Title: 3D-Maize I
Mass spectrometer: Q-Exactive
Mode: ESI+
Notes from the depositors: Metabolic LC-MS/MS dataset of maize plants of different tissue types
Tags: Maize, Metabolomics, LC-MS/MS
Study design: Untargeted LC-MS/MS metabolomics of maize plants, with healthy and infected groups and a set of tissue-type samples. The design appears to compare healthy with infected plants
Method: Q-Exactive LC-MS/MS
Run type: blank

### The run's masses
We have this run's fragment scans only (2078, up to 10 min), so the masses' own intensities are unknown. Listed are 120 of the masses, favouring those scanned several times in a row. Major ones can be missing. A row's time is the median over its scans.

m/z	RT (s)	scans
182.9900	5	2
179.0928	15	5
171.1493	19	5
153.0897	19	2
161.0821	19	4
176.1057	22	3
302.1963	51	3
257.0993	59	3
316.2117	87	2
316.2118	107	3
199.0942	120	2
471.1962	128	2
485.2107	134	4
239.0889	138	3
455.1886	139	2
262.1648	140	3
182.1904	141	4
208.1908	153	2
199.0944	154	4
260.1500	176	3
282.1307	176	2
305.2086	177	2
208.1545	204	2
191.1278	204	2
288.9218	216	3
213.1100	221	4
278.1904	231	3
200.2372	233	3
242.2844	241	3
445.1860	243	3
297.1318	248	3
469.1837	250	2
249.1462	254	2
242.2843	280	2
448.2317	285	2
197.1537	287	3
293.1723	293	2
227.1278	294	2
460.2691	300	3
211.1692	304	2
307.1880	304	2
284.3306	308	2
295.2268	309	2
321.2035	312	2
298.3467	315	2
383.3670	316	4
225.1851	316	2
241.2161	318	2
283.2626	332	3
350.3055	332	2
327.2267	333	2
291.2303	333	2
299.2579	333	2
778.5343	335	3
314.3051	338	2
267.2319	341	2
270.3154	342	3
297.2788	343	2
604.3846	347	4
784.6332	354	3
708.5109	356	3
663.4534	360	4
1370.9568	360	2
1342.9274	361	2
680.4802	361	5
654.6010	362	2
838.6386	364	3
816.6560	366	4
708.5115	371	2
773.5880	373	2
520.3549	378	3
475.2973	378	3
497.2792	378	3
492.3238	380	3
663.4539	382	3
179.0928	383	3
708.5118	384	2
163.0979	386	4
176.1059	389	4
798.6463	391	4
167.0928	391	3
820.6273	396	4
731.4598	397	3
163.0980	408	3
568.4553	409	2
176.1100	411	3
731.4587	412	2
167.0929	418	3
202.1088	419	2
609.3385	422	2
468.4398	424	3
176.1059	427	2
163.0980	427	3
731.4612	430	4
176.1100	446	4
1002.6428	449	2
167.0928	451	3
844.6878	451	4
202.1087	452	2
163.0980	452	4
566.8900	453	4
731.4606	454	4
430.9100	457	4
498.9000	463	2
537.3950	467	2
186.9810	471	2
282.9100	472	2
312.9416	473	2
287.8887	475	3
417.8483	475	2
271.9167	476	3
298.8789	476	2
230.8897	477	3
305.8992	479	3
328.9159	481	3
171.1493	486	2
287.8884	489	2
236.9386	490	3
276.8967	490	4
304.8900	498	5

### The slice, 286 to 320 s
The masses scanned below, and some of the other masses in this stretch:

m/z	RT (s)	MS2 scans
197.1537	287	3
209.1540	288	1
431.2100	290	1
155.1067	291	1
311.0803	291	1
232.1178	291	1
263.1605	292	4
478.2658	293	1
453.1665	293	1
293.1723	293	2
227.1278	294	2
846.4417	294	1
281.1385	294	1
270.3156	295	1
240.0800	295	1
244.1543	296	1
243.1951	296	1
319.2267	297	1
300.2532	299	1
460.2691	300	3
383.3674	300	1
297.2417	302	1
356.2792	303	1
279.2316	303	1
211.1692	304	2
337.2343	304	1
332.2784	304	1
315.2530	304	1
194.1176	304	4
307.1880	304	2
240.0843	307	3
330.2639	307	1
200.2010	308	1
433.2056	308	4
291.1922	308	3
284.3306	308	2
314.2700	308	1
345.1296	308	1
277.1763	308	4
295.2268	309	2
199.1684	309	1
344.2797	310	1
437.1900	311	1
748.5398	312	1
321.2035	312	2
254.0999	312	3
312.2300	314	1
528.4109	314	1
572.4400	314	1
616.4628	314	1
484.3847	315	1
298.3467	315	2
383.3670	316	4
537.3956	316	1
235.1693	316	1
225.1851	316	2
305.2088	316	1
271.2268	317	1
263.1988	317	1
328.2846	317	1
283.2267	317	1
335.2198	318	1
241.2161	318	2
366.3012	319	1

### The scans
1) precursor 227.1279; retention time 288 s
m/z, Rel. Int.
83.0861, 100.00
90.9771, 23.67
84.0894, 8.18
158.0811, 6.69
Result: [M+H]+ of C12H18O4; a weak lead is 1,6-Bis(acryloyloxy)hexane, C=CC(=O)OCCCCCCOC(=O)C=C or something close to it. Estimated probability 0.54.
Candidates for C12H18O4 [M+H]+, with the chance of each: 1,6-Bis(acryloyloxy)hexane, C=CC(=O)OCCCCCCOC(=O)C=C 0.46 | (3-methyl-5-prop-2-enoyloxypentyl) prop-2-enoate, C=CC(=O)OCCC(C)CCOC(=O)C=C 0.08 | 5-prop-2-enoyloxyhexyl prop-2-enoate, C=CC(=O)OCCCCC(C)OC(=O)C=C 0.04 | 2-prop-2-enoyloxyhexyl prop-2-enoate, C=CC(=O)OCC(CCCC)OC(=O)C=C 0.04 | something else 0.38
Peak formulas, by exact mass: 83.0861: C6H11+ loss of C6H8O4

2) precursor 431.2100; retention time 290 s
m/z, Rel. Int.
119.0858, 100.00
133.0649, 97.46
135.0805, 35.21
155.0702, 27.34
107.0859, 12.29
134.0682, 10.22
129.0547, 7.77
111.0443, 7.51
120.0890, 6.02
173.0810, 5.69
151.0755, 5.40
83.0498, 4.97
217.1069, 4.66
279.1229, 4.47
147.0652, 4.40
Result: Tentative composition C24H31O7+. Estimated probability 0.66.
Peak formulas, by exact mass: 83.0498: C5H7O+ | 107.0859: C8H11+ | 111.0443: C6H7O2+ | 119.0858: C9H11+ | 129.0547: C6H9O3+ | 133.0649: C9H9O+ | 135.0805: C9H11O+ | 147.0652: C6H11O4+ | 151.0755: C9H11O2+ | 155.0702: C8H11O3+ | 173.0810: C8H13O4+ | 217.1069: C10H17O5+ | 279.1229: C15H19O5+ loss of C9H12O2

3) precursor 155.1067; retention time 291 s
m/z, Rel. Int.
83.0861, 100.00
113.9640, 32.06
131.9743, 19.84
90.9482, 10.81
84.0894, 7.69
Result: Ion formula C9H15O2+; adduct and structure open. Estimated probability 0.97.
Candidates for C9H14O2 [M+H]+, with the chance of each: [(E)-hex-3-enyl] prop-2-enoate, C=CC(=O)OCCC=CCC 0.21 | something else 0.79
Peak formulas, by exact mass: 83.0861: C6H11+ loss of C3H4O2

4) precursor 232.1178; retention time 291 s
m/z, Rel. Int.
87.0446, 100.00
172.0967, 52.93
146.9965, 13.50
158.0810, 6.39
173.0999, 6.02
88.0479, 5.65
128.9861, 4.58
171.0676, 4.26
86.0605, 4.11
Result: Tentative composition C10H18NO5+. Another ion of the same compound would help confirm this. Estimated probability 0.61.
Peak formulas, by exact mass: 86.0605: C4H8NO+ loss of C6H10O4 | 87.0446: C4H7O2+ loss of C6H11NO3 | 158.0810: C7H12NO3+ loss of C3H6O2 | 172.0967: C8H14NO3+ loss of C2H4O2

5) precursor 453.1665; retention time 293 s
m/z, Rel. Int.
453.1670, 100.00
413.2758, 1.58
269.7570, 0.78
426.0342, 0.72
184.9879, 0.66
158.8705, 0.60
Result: Tentative composition C24H30KO6+. A better scan would help confirm this.

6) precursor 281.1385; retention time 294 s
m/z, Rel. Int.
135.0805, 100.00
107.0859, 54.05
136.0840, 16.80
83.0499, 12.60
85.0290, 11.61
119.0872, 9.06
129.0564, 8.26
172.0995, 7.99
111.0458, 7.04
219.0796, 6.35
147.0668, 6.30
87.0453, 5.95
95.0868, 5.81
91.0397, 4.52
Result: Ion formula C15H21O5+; adduct and structure open. Estimated probability 0.99.
Candidates for C15H22O6 [M+H-H2O]+, with the chance of each: Cc1ccc(C2OC(CO)C(O)C(C(O)CO)O2)cc1C 0.09 | Cc1ccc(C2OCC(O)C(C(O)C(O)CO)O2)c(C)c1 0.05 | something else 0.86
Peak formulas, by exact mass: 83.0499: C5H7O+ loss of C10H14O4 | 85.0290: C4H5O2+ loss of C11H16O3 | 87.0453: C4H7O2+ loss of C11H14O3 | 91.0397: C3H7O3+ loss of C12H14O2 | 95.0868: C7H11+ loss of C8H10O5 | 107.0859: C8H11+ loss of C7H10O5 | 135.0805: C9H11O+ loss of C6H10O4 | 147.0668: C6H11O4+ loss of C9H10O

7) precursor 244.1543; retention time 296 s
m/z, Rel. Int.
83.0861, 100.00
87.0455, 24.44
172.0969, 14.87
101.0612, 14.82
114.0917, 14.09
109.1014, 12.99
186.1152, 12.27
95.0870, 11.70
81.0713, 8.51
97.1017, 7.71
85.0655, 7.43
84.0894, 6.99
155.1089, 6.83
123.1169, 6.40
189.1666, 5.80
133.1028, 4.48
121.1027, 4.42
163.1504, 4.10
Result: Comes out with scan 1, and the two masses fit one molecule, C12H18O4, as [M+H]+ there and [M+NH4]+ here. The ion is then C12H22NO4+.
Peak formulas, by exact mass: 83.0861: C6H11+ loss of C6H11NO4 | 85.0655: C5H9O+ loss of C7H13NO3 | 97.1017: C7H13+ loss of C5H9NO4 | 109.1014: C8H13+ loss of C4H9NO4 | 121.1027: C9H13+ loss of C3H9NO4 | 123.1169: C9H15+ loss of C3H7NO4 | 172.0969: C8H14NO3+ loss of C4H8O

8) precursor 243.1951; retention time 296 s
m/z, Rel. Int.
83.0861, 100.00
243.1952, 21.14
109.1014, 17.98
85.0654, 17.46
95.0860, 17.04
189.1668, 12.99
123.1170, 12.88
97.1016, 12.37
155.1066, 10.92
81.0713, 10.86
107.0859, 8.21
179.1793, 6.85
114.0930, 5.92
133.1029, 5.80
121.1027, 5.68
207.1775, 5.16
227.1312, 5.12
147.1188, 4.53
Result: Ion C14H27O3+, likely [M+H]+ of C14H26O3; structure open. Estimated probability 0.92.
Peak formulas, by exact mass: 83.0861: C6H11+ loss of C8H16O3 | 85.0654: C5H9O+ loss of C9H18O2 | 95.0860: C7H11+ loss of C7H16O3 | 97.1016: C7H13+ loss of C7H14O3 | 107.0859: C8H11+ | 109.1014: C8H13+ loss of C6H14O3 | 121.1027: C9H13+ | 123.1170: C9H15+ loss of C5H12O3 | 155.1066: C9H15O2+ loss of C5H12O | 179.1793: C13H23+ loss of CH2O2 + H2O | 243.1952: C14H27O3+ precursor

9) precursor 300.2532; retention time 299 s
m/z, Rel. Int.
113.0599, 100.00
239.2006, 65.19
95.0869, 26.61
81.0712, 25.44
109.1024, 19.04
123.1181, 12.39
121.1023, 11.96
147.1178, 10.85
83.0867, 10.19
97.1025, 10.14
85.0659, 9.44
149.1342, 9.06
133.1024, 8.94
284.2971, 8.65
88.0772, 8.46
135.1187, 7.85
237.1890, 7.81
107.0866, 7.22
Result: Ion formula C17H34NO3+; adduct and structure open. Estimated probability 1.00.
Peak formulas, by exact mass: 81.0712: C6H9+ | 83.0867: C6H11+ | 85.0659: C5H9O+ | 97.1025: C7H13+ | 107.0866: C8H11+ | 109.1024: C8H13+ loss of C9H21NO3 | 113.0599: C6H9O2+ loss of C11H25NO | 121.1023: C9H13+ | 123.1181: C9H15+ loss of C8H19NO3 | 133.1024: C10H13+ | 147.1178: C11H15+ | 239.2006: C15H27O2+ loss of C2H7NO

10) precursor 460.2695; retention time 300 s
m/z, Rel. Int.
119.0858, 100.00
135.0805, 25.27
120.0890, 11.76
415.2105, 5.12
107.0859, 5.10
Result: Ion C26H38NO6+, likely [M+NH4]+ of C26H34O6; structure open. A better scan would help confirm this. Estimated probability 0.73.
Peak formulas, by exact mass: 107.0859: C8H11+ | 119.0858: C9H11+ | 135.0805: C9H11O+ | 415.2105: C24H31O6+ loss of C2H7N

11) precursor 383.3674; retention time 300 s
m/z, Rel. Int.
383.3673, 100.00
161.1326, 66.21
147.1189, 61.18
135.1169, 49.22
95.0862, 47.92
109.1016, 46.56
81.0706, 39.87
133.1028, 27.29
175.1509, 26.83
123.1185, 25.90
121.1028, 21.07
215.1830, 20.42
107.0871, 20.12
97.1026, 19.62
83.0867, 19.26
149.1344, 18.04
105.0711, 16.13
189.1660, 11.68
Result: Ion formula C28H47+; adduct and structure open. Estimated probability 0.95. Class: Steroids and steroid derivatives. A better scan would help confirm this.
Candidates, with the chance of each: Campesterol, CC(C)C(C)CCC(C)C1CCC2C3CC=C4CC(O)CCC4(C)C3CCC12C as [M+H-H2O]+ 0.10 | 6alpha-hydroxycampestanol, CC(C)C(C)CCC(C)C1CCC2C3CC(O)C4CC(O)CCC4(C)C3CCC12C as [M+H-2H2O]+ 0.05 | CC1=CCC2(C)C(=CCC3C2CCC2(C)C(C(C)CCCC(C)C)CCC32)C1 as [M+H]+ 0.03 | something else 0.82
Peak formulas, by exact mass: 81.0706: C6H9+ | 83.0867: C6H11+ | 95.0862: C7H11+ | 105.0711: C8H9+ | 109.1016: C8H13+ | 135.1169: C10H15+ | 161.1326: C12H17+ | 383.3673: C28H47+ precursor

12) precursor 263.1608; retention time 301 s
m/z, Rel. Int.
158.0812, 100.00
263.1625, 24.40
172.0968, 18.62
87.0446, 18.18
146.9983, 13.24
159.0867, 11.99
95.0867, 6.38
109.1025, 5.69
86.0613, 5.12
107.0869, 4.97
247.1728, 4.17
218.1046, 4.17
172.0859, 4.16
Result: Tentative composition C11H23N2O5+. A better scan would help confirm this. Estimated probability 0.77.
Peak formulas, by exact mass: 86.0613: C4H8NO+ loss of C7H15NO4 | 87.0446: C4H7O2+ loss of C7H16N2O3 | 95.0867: C7H11+ loss of C4H12N2O5 | 107.0869: C8H11+ | 109.1025: C8H13+ loss of C3H10N2O5 | 158.0812: C7H12NO3+ loss of C4H11NO2 | 172.0968: C8H14NO3+ loss of C3H9NO2 | 263.1625: C11H23N2O5+ precursor

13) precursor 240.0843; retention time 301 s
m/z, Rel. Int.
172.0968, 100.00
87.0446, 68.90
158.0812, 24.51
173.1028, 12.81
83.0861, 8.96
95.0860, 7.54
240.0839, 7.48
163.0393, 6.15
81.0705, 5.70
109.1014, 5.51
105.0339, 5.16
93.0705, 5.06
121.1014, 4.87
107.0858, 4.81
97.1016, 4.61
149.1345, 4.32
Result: Ion C9H15NNaO5+, likely [M+Na]+ of C9H15NO5; structure open. Estimated probability 0.90. Class: Carboxylic acids and derivatives. Another ion of the same compound would help confirm this.
Peak formulas, by exact mass: 81.0705: C6H9+ loss of C3H6NNaO5 | 83.0861: C6H11+ loss of C3H4NNaO5 | 87.0446: C4H7O2+ loss of C5H8NNaO3 | 93.0705: C7H9+ loss of C2H6NNaO5 | 95.0860: C7H11+ loss of C2H4NNaO5 | 97.1016: C7H13+ loss of C2H2NNaO5 | 105.0339: C7H5O+ | 107.0858: C8H11+ loss of CH4NNaO5 | 109.1014: C8H13+ loss of CH2NNaO5 | 158.0812: C7H12NO3+ loss of C2H3NaO2 | 163.0393: C9H7O3+ | 172.0968: C8H14NO3+ loss of CHNaO2 | 240.0839: C9H15NNaO5+ precursor

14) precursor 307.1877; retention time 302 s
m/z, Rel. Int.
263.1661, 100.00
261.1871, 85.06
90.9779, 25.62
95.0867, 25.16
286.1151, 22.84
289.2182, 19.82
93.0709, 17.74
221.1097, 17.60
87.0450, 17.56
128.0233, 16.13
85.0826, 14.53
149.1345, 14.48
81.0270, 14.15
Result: Fragments with one fitting formula: 95.0867 C7H11+, 93.0709 C7H9+, 87.0450 C4H7O2+. No confident formula. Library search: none.

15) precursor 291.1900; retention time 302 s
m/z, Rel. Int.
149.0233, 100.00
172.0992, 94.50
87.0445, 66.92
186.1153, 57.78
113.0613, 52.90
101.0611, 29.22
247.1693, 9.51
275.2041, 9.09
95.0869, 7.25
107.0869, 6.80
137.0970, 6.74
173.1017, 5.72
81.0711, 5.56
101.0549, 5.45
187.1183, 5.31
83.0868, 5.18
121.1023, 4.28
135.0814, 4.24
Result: Fragments with one fitting formula: 107.0869 C8H11+, 95.0869 C7H11+, 87.0445 C4H7O2+, 83.0868 C6H11+, 81.0711 C6H9+. No confident formula. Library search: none.

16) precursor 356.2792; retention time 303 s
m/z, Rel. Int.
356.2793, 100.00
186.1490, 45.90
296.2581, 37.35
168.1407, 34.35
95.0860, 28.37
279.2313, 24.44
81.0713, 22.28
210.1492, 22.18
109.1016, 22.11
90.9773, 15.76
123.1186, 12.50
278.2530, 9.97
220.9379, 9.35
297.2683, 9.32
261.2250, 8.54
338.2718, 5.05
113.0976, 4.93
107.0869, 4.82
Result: Ion formula C20H38NO4+; adduct and structure open. Estimated probability 0.98.
Peak formulas, by exact mass: 95.0860: C7H11+ | 107.0869: C8H11+ | 109.1016: C8H13+ | 186.1490: C10H20NO2+ loss of C10H18O2 | 210.1492: C12H20NO2+ loss of C8H18O2 | 279.2313: C18H31O2+ loss of C2H7NO2 | 296.2581: C18H34NO2+ loss of C2H4O2 | 338.2718: C20H36NO3+ loss of H2O | 356.2793: C20H38NO4+ precursor

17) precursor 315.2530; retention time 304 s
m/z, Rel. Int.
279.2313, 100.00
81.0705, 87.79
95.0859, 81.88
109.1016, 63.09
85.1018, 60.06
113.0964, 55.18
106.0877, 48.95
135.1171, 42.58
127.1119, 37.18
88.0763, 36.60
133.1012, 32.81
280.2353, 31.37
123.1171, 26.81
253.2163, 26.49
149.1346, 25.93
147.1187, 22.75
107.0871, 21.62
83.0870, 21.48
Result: Ion C18H35O4+, likely [M+H]+ of C18H34O4; structure open. Estimated probability 0.95. Class: Fatty Acyls.
Peak formulas, by exact mass: 81.0705: C6H9+ | 85.1018: C6H13+ | 95.0859: C7H11+ | 109.1016: C8H13+ | 113.0964: C7H13O+ | 123.1171: C9H15+ loss of C9H20O4 | 127.1119: C8H15O+ loss of C10H20O3 | 133.1012: C10H13+ | 135.1171: C10H15+ | 253.2163: C16H29O2+ loss of C2H6O2 | 279.2313: C18H31O2+ loss of 2 H2O

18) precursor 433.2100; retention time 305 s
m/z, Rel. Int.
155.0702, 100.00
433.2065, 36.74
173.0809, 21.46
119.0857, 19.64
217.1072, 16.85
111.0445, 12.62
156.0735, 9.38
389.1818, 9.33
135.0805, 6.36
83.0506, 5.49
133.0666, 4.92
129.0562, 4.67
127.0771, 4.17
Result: Tentatively 1,4,7,14,17,20-hexaoxacyclohexacosane-8,13,21,26-tetrone, O=C1CCCCC(=O)OCCOCCOC(=O)CCCCC(=O)OCCOCCO1 (C20H32O10, [M+H]+). Estimated probability 0.65. Class: Carboxylic acids and derivatives.
Candidates for C20H32O10 [M+H]+, with the chance of each: 1,4,7,14,17,20-hexaoxacyclohexacosane-8,13,21,26-tetrone, O=C1CCCCC(=O)OCCOCCOC(=O)CCCCC(=O)OCCOCCO1 0.65 | something else 0.35
Peak formulas, by exact mass: 111.0445: C6H7O2+ | 119.0857: C9H11+ | 135.0805: C9H11O+ | 155.0702: C8H11O3+ | 173.0809: C8H13O4+ | 217.1072: C10H17O5+ | 389.1818: C18H29O9+ loss of C2H4O | 433.2065: C20H33O10+ precursor

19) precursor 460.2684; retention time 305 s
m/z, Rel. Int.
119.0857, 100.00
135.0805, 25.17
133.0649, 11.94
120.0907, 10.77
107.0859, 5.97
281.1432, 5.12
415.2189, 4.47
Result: Ion C26H38NO6+, likely [M+NH4]+ of C26H34O6; structure open. A better scan would help confirm this. Estimated probability 0.75.
Peak formulas, by exact mass: 107.0859: C8H11+ | 119.0857: C9H11+ | 133.0649: C9H9O+ | 135.0805: C9H11O+

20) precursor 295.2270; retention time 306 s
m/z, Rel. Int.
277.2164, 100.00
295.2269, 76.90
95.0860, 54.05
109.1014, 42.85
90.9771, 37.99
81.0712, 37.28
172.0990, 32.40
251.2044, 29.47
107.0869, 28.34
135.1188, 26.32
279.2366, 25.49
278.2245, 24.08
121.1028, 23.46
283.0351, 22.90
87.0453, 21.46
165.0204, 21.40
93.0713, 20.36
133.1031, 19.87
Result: Ion formula C18H31O3+; adduct and structure open. A better scan would help confirm this. Estimated probability 0.98.
Peak formulas, by exact mass: 87.0453: C4H7O2+ | 95.0860: C7H11+ | 107.0869: C8H11+ loss of C10H20O3 | 109.1014: C8H13+ loss of C10H18O3 | 277.2164: C18H29O2+ loss of H2O | 278.2245: C18H30O2+• | 295.2269: C18H31O3+ precursor

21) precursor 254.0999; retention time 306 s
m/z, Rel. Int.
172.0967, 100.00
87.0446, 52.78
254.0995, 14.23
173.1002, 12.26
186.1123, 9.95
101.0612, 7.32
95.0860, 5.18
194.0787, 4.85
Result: Tentatively 2-[acetyl(2-acetyloxyethyl)amino]ethyl acetate, CC(=O)OCCN(CCOC(C)=O)C(C)=O (C10H17NO5, [M+Na]+). Estimated probability 0.63. Class: Carboxylic acids and derivatives.
Candidates for C10H17NO5 [M+Na]+, with the chance of each: 2-[acetyl(2-acetyloxyethyl)amino]ethyl acetate, CC(=O)OCCN(CCOC(C)=O)C(C)=O 0.63 | something else 0.37
Peak formulas, by exact mass: 87.0446: C4H7O2+ loss of C6H10NNaO3 | 95.0860: C7H11+ loss of C3H6NNaO5 | 172.0967: C8H14NO3+ loss of C2H3NaO2 | 186.1123: C9H16NO3+ loss of CHNaO2 | 194.0787: C8H13NNaO3+ loss of C2H4O2 | 254.0995: C10H17NNaO5+ precursor

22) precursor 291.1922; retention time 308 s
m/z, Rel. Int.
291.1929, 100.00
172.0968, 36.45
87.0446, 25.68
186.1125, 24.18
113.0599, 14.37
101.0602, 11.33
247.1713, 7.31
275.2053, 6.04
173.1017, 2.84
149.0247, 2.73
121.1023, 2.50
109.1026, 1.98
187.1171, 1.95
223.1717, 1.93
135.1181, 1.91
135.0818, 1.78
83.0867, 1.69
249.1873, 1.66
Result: Tentative composition C16H28NaO3+. May be an in-source fragment.

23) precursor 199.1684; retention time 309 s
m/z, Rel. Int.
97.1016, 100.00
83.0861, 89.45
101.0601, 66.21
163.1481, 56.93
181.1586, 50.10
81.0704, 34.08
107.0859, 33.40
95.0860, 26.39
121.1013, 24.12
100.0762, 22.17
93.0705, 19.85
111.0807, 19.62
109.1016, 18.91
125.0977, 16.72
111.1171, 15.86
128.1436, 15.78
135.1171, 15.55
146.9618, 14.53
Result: Ion formula C12H23O2+; adduct and structure open. Estimated probability 0.92.
Peak formulas, by exact mass: 81.0704: C6H9+ loss of C6H14O2 | 83.0861: C6H11+ loss of C6H12O2 | 93.0705: C7H9+ | 95.0860: C7H11+ loss of C5H12O2 | 97.1016: C7H13+ loss of C5H10O2 | 101.0601: C5H9O2+ loss of C7H14 | 107.0859: C8H11+ | 109.1016: C8H13+ loss of C4H10O2 | 111.0807: C7H11O+ loss of C5H12O | 111.1171: C8H15+ loss of C4H8O2 | 121.1013: C9H13+ | 135.1171: C10H15+ | 163.1481: C12H19+ loss of 2 H2O | 181.1586: C12H21O+ loss of H2O

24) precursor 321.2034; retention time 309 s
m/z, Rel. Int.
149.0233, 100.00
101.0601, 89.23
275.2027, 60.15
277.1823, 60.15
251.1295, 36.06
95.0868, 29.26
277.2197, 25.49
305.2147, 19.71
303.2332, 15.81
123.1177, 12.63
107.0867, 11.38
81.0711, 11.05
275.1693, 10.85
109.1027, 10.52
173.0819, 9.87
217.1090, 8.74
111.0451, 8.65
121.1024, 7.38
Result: Tentative composition C19H29O4+. Estimated probability 0.74.
Peak formulas, by exact mass: 81.0711: C6H9+ | 95.0868: C7H11+ | 101.0601: C5H9O2+ | 107.0867: C8H11+ | 111.0451: C6H7O2+ | 121.1024: C9H13+ | 123.1177: C9H15+ loss of C10H14O4 | 149.0233: C8H5O3+ loss of C11H24O | 173.0819: C8H13O4+ loss of C11H16 | 251.1295: C14H19O4+ loss of C5H10 | 275.2027: C18H27O2+ loss of CH2O2 | 277.1823: C17H25O3+ loss of C2H4O

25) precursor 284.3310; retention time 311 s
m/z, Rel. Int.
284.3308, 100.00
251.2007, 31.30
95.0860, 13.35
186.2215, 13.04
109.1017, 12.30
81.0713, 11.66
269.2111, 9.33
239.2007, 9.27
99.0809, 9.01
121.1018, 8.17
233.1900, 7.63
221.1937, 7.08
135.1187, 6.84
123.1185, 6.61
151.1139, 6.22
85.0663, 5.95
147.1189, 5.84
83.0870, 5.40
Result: Tentative composition C19H42N+. A better scan would help confirm this.

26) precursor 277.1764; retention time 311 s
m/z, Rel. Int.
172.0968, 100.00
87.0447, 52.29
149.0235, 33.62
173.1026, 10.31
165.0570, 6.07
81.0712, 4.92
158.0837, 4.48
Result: Tentative composition C12H25N2O5+. A better scan would help confirm this. Estimated probability 0.87.
Peak formulas, by exact mass: 81.0712: C6H9+ loss of C6H16N2O5 | 87.0447: C4H7O2+ loss of C8H18N2O3 | 149.0235: C8H5O3+ | 172.0968: C8H14NO3+ loss of C4H11NO2

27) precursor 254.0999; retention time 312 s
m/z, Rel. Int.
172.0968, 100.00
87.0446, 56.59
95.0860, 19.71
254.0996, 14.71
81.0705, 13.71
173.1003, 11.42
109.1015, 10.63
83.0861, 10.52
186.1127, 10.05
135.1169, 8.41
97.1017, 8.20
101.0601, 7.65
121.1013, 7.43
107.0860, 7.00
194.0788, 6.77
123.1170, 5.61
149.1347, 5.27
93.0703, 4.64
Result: [M+Na]+ of C10H17NO5; a weak lead is 2-[acetyl(2-acetyloxyethyl)amino]ethyl acetate, CC(=O)OCCN(CCOC(C)=O)C(C)=O or something close to it. Estimated probability 0.51.
Candidates for C10H17NO5 [M+Na]+, with the chance of each: 2-[acetyl(2-acetyloxyethyl)amino]ethyl acetate, CC(=O)OCCN(CCOC(C)=O)C(C)=O 0.38 | something else 0.62
Peak formulas, by exact mass: 81.0705: C6H9+ loss of C4H8NNaO5 | 83.0861: C6H11+ loss of C4H6NNaO5 | 87.0446: C4H7O2+ loss of C6H10NNaO3 | 93.0703: C7H9+ loss of C3H8NNaO5 | 95.0860: C7H11+ loss of C3H6NNaO5 | 97.1017: C7H13+ loss of C3H4NNaO5 | 101.0601: C5H9O2+ loss of C5H8NNaO3 | 107.0860: C8H11+ loss of C2H6NNaO5 | 109.1015: C8H13+ loss of C2H4NNaO5 | 121.1013: C9H13+ loss of CH4NNaO5 | 123.1170: C9H15+ loss of CH2NNaO5 | 172.0968: C8H14NO3+ loss of C2H3NaO2 | 186.1127: C9H16NO3+ loss of CHNaO2 | 194.0788: C8H13NNaO3+ loss of C2H4O2 | 254.0996: C10H17NNaO5+ precursor

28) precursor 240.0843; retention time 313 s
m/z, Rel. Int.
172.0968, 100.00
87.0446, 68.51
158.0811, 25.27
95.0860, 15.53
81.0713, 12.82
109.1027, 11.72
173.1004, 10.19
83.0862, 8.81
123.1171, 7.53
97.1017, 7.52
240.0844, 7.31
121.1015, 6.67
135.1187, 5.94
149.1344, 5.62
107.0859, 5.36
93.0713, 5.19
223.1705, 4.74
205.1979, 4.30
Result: Fragments with one fitting formula: 87.0446 C4H7O2+, 83.0862 C6H11+. No confident formula. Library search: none.

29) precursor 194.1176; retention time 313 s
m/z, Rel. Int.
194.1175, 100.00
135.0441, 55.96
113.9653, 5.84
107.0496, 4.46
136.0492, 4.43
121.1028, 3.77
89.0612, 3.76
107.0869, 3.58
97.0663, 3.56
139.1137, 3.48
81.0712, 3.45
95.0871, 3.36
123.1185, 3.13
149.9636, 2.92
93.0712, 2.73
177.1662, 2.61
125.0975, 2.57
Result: Ion formula C11H16NO2+; adduct and structure open. A better scan would help confirm this. Estimated probability 0.91.
Peak formulas, by exact mass: 81.0712: C6H9+ loss of C5H7NO2 | 93.0712: C7H9+ loss of C4H7NO2 | 107.0496: C7H7O+ loss of C4H9NO | 107.0869: C8H11+ loss of C3H5NO2 | 125.0975: C8H13O+ loss of C3H3NO | 135.0441: C8H7O2+ loss of C3H9N | 194.1175: C11H16NO2+ precursor

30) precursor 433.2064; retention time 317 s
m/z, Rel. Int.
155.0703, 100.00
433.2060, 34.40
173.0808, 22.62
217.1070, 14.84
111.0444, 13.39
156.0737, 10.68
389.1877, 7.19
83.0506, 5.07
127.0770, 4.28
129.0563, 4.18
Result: Tentatively 1,4,7,14,17,20-hexaoxacyclohexacosane-8,13,21,26-tetrone, O=C1CCCCC(=O)OCCOCCOC(=O)CCCCC(=O)OCCOCCO1 (C20H32O10, [M+H]+). Estimated probability 0.67. Class: Carboxylic acids and derivatives.
Candidates for C20H32O10 [M+H]+, with the chance of each: 1,4,7,14,17,20-hexaoxacyclohexacosane-8,13,21,26-tetrone, O=C1CCCCC(=O)OCCOCCOC(=O)CCCCC(=O)OCCOCCO1 0.67 | something else 0.33
Peak formulas, by exact mass: 111.0444: C6H7O2+ | 155.0703: C8H11O3+ | 173.0808: C8H13O4+ | 217.1070: C10H17O5+ | 433.2060: C20H33O10+ precursor

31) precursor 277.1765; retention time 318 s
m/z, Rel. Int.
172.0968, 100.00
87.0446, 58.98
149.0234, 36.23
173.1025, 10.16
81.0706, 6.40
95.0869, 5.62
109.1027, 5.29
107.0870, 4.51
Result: Tentative composition C12H25N2O5+. Estimated probability 0.90.
Peak formulas, by exact mass: 81.0706: C6H9+ loss of C6H16N2O5 | 87.0446: C4H7O2+ loss of C8H18N2O3 | 149.0234: C8H5O3+ | 172.0968: C8H14NO3+ loss of C4H11NO2

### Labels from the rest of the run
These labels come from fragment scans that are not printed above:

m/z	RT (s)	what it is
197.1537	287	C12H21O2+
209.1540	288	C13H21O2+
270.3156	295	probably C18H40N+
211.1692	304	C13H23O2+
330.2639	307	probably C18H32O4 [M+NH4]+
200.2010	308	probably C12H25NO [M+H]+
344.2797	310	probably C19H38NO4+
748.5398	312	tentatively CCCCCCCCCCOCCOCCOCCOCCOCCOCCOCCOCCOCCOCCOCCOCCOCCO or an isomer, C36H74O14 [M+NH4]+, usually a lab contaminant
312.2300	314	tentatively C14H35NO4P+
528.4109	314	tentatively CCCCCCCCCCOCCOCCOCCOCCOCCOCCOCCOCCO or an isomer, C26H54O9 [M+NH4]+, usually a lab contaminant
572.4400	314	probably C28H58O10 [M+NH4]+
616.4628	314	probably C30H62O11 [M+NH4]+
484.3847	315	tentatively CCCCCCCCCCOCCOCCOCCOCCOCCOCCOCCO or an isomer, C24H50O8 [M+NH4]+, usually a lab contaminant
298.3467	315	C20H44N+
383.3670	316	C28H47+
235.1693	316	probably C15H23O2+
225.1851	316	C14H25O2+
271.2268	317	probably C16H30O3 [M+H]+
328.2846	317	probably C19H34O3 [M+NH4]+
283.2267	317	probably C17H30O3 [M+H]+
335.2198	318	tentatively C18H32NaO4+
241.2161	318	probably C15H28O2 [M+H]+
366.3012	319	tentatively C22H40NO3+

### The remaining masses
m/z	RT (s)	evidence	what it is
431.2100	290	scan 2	tentatively C24H31O7+
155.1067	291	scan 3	C9H15O2+
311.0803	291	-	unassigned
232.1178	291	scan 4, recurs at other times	tentatively C10H18NO5+ (perhaps background, or a peak's tail)
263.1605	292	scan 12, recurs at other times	tentatively C11H23N2O5+ (perhaps background, or a peak's tail)
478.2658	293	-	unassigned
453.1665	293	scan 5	tentatively C24H30KO6+
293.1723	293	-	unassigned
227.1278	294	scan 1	tentatively 1,6-Bis(acryloyloxy)hexane or an isomer, C12H18O4 [M+H]+, usually a lab contaminant
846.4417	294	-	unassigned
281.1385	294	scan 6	C15H21O5+
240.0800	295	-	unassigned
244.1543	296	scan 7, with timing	probably [M+NH4]+ of the molecule that gives 227.1278 (tentatively 1,6-Bis(acryloyloxy)hexane or an isomer), usually a lab contaminant
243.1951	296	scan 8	probably C14H26O3 [M+H]+
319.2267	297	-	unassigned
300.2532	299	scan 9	C17H34NO3+
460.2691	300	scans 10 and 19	probably C26H34O6 [M+NH4]+
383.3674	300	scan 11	probably C28H47+
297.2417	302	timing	probably [M+H-H2O]+ of the molecule that gives 315.2530 (C18H34O4)
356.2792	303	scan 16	C20H38NO4+
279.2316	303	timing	probably [M+H-2H2O]+ of the molecule that gives 315.2530 (C18H34O4)
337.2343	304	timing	probably [M+Na]+ of the molecule that gives 315.2530 (C18H34O4)
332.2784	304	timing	probably [M+NH4]+ of the molecule that gives 315.2530 (C18H34O4)
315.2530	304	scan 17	probably C18H34O4 [M+H]+
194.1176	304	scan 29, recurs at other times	probably C11H16NO2+ (perhaps background, or a peak's tail)
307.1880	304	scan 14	unassigned
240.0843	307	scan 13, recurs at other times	probably C9H15NO5 [M+Na]+ (perhaps background, or a peak's tail)
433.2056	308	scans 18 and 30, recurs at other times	tentatively 1,4,7,14,17,20-hexaoxacyclohexacosane-8,13,21,26-tetrone, C20H32O10 [M+H]+, usually a lab contaminant (perhaps background, or a peak's tail)
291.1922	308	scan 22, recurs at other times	tentatively C16H28NaO3+ (perhaps background, or a peak's tail)
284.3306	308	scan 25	tentatively C19H42N+
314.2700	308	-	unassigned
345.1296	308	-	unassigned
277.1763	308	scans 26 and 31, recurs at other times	tentatively C12H25N2O5+ (perhaps background, or a peak's tail)
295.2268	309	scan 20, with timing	probably [M+H-H2O]+ of the molecule that gives 330.2639 (C18H32O4)
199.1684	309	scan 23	C12H23O2+
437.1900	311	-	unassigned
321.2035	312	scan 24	tentatively C19H29O4+
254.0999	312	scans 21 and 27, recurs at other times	tentatively 2-[acetyl(2-acetyloxyethyl)amino]ethyl acetate, C10H17NO5 [M+Na]+, usually a lab contaminant (perhaps background, or a peak's tail)
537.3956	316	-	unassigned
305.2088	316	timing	probably [M+Na]+ of the molecule that gives 283.2267 (C17H30O3)
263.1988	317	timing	probably [M+Na]+ of the molecule that gives 241.2161 (C15H28O2)

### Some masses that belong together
- At 294 s, 2 masses probably come from one molecule, tentatively 1,6-Bis(acryloyloxy)hexane or an isomer (C12H18O4), usually a lab contaminant: 227.1278 [M+H]+ and 244.1543 [M+NH4]+.
- At 304 s, 5 masses probably come from one molecule, C18H34O4: 315.2530 [M+H]+, 337.2343 [M+Na]+, 332.2784 [M+NH4]+, 297.2417 [M+H-H2O]+ and 279.2316 [M+H-2H2O]+.
- At 307 s, 2 masses probably come from one molecule, C18H32O4: 330.2639 [M+NH4]+ and 295.2268 [M+H-H2O]+.
- At 317 s, 2 masses probably come from one molecule, C17H30O3: 283.2267 [M+H]+ and 305.2088 [M+Na]+.
- At 318 s, 2 masses probably come from one molecule, C15H28O2: 241.2161 [M+H]+ and 263.1988 [M+Na]+.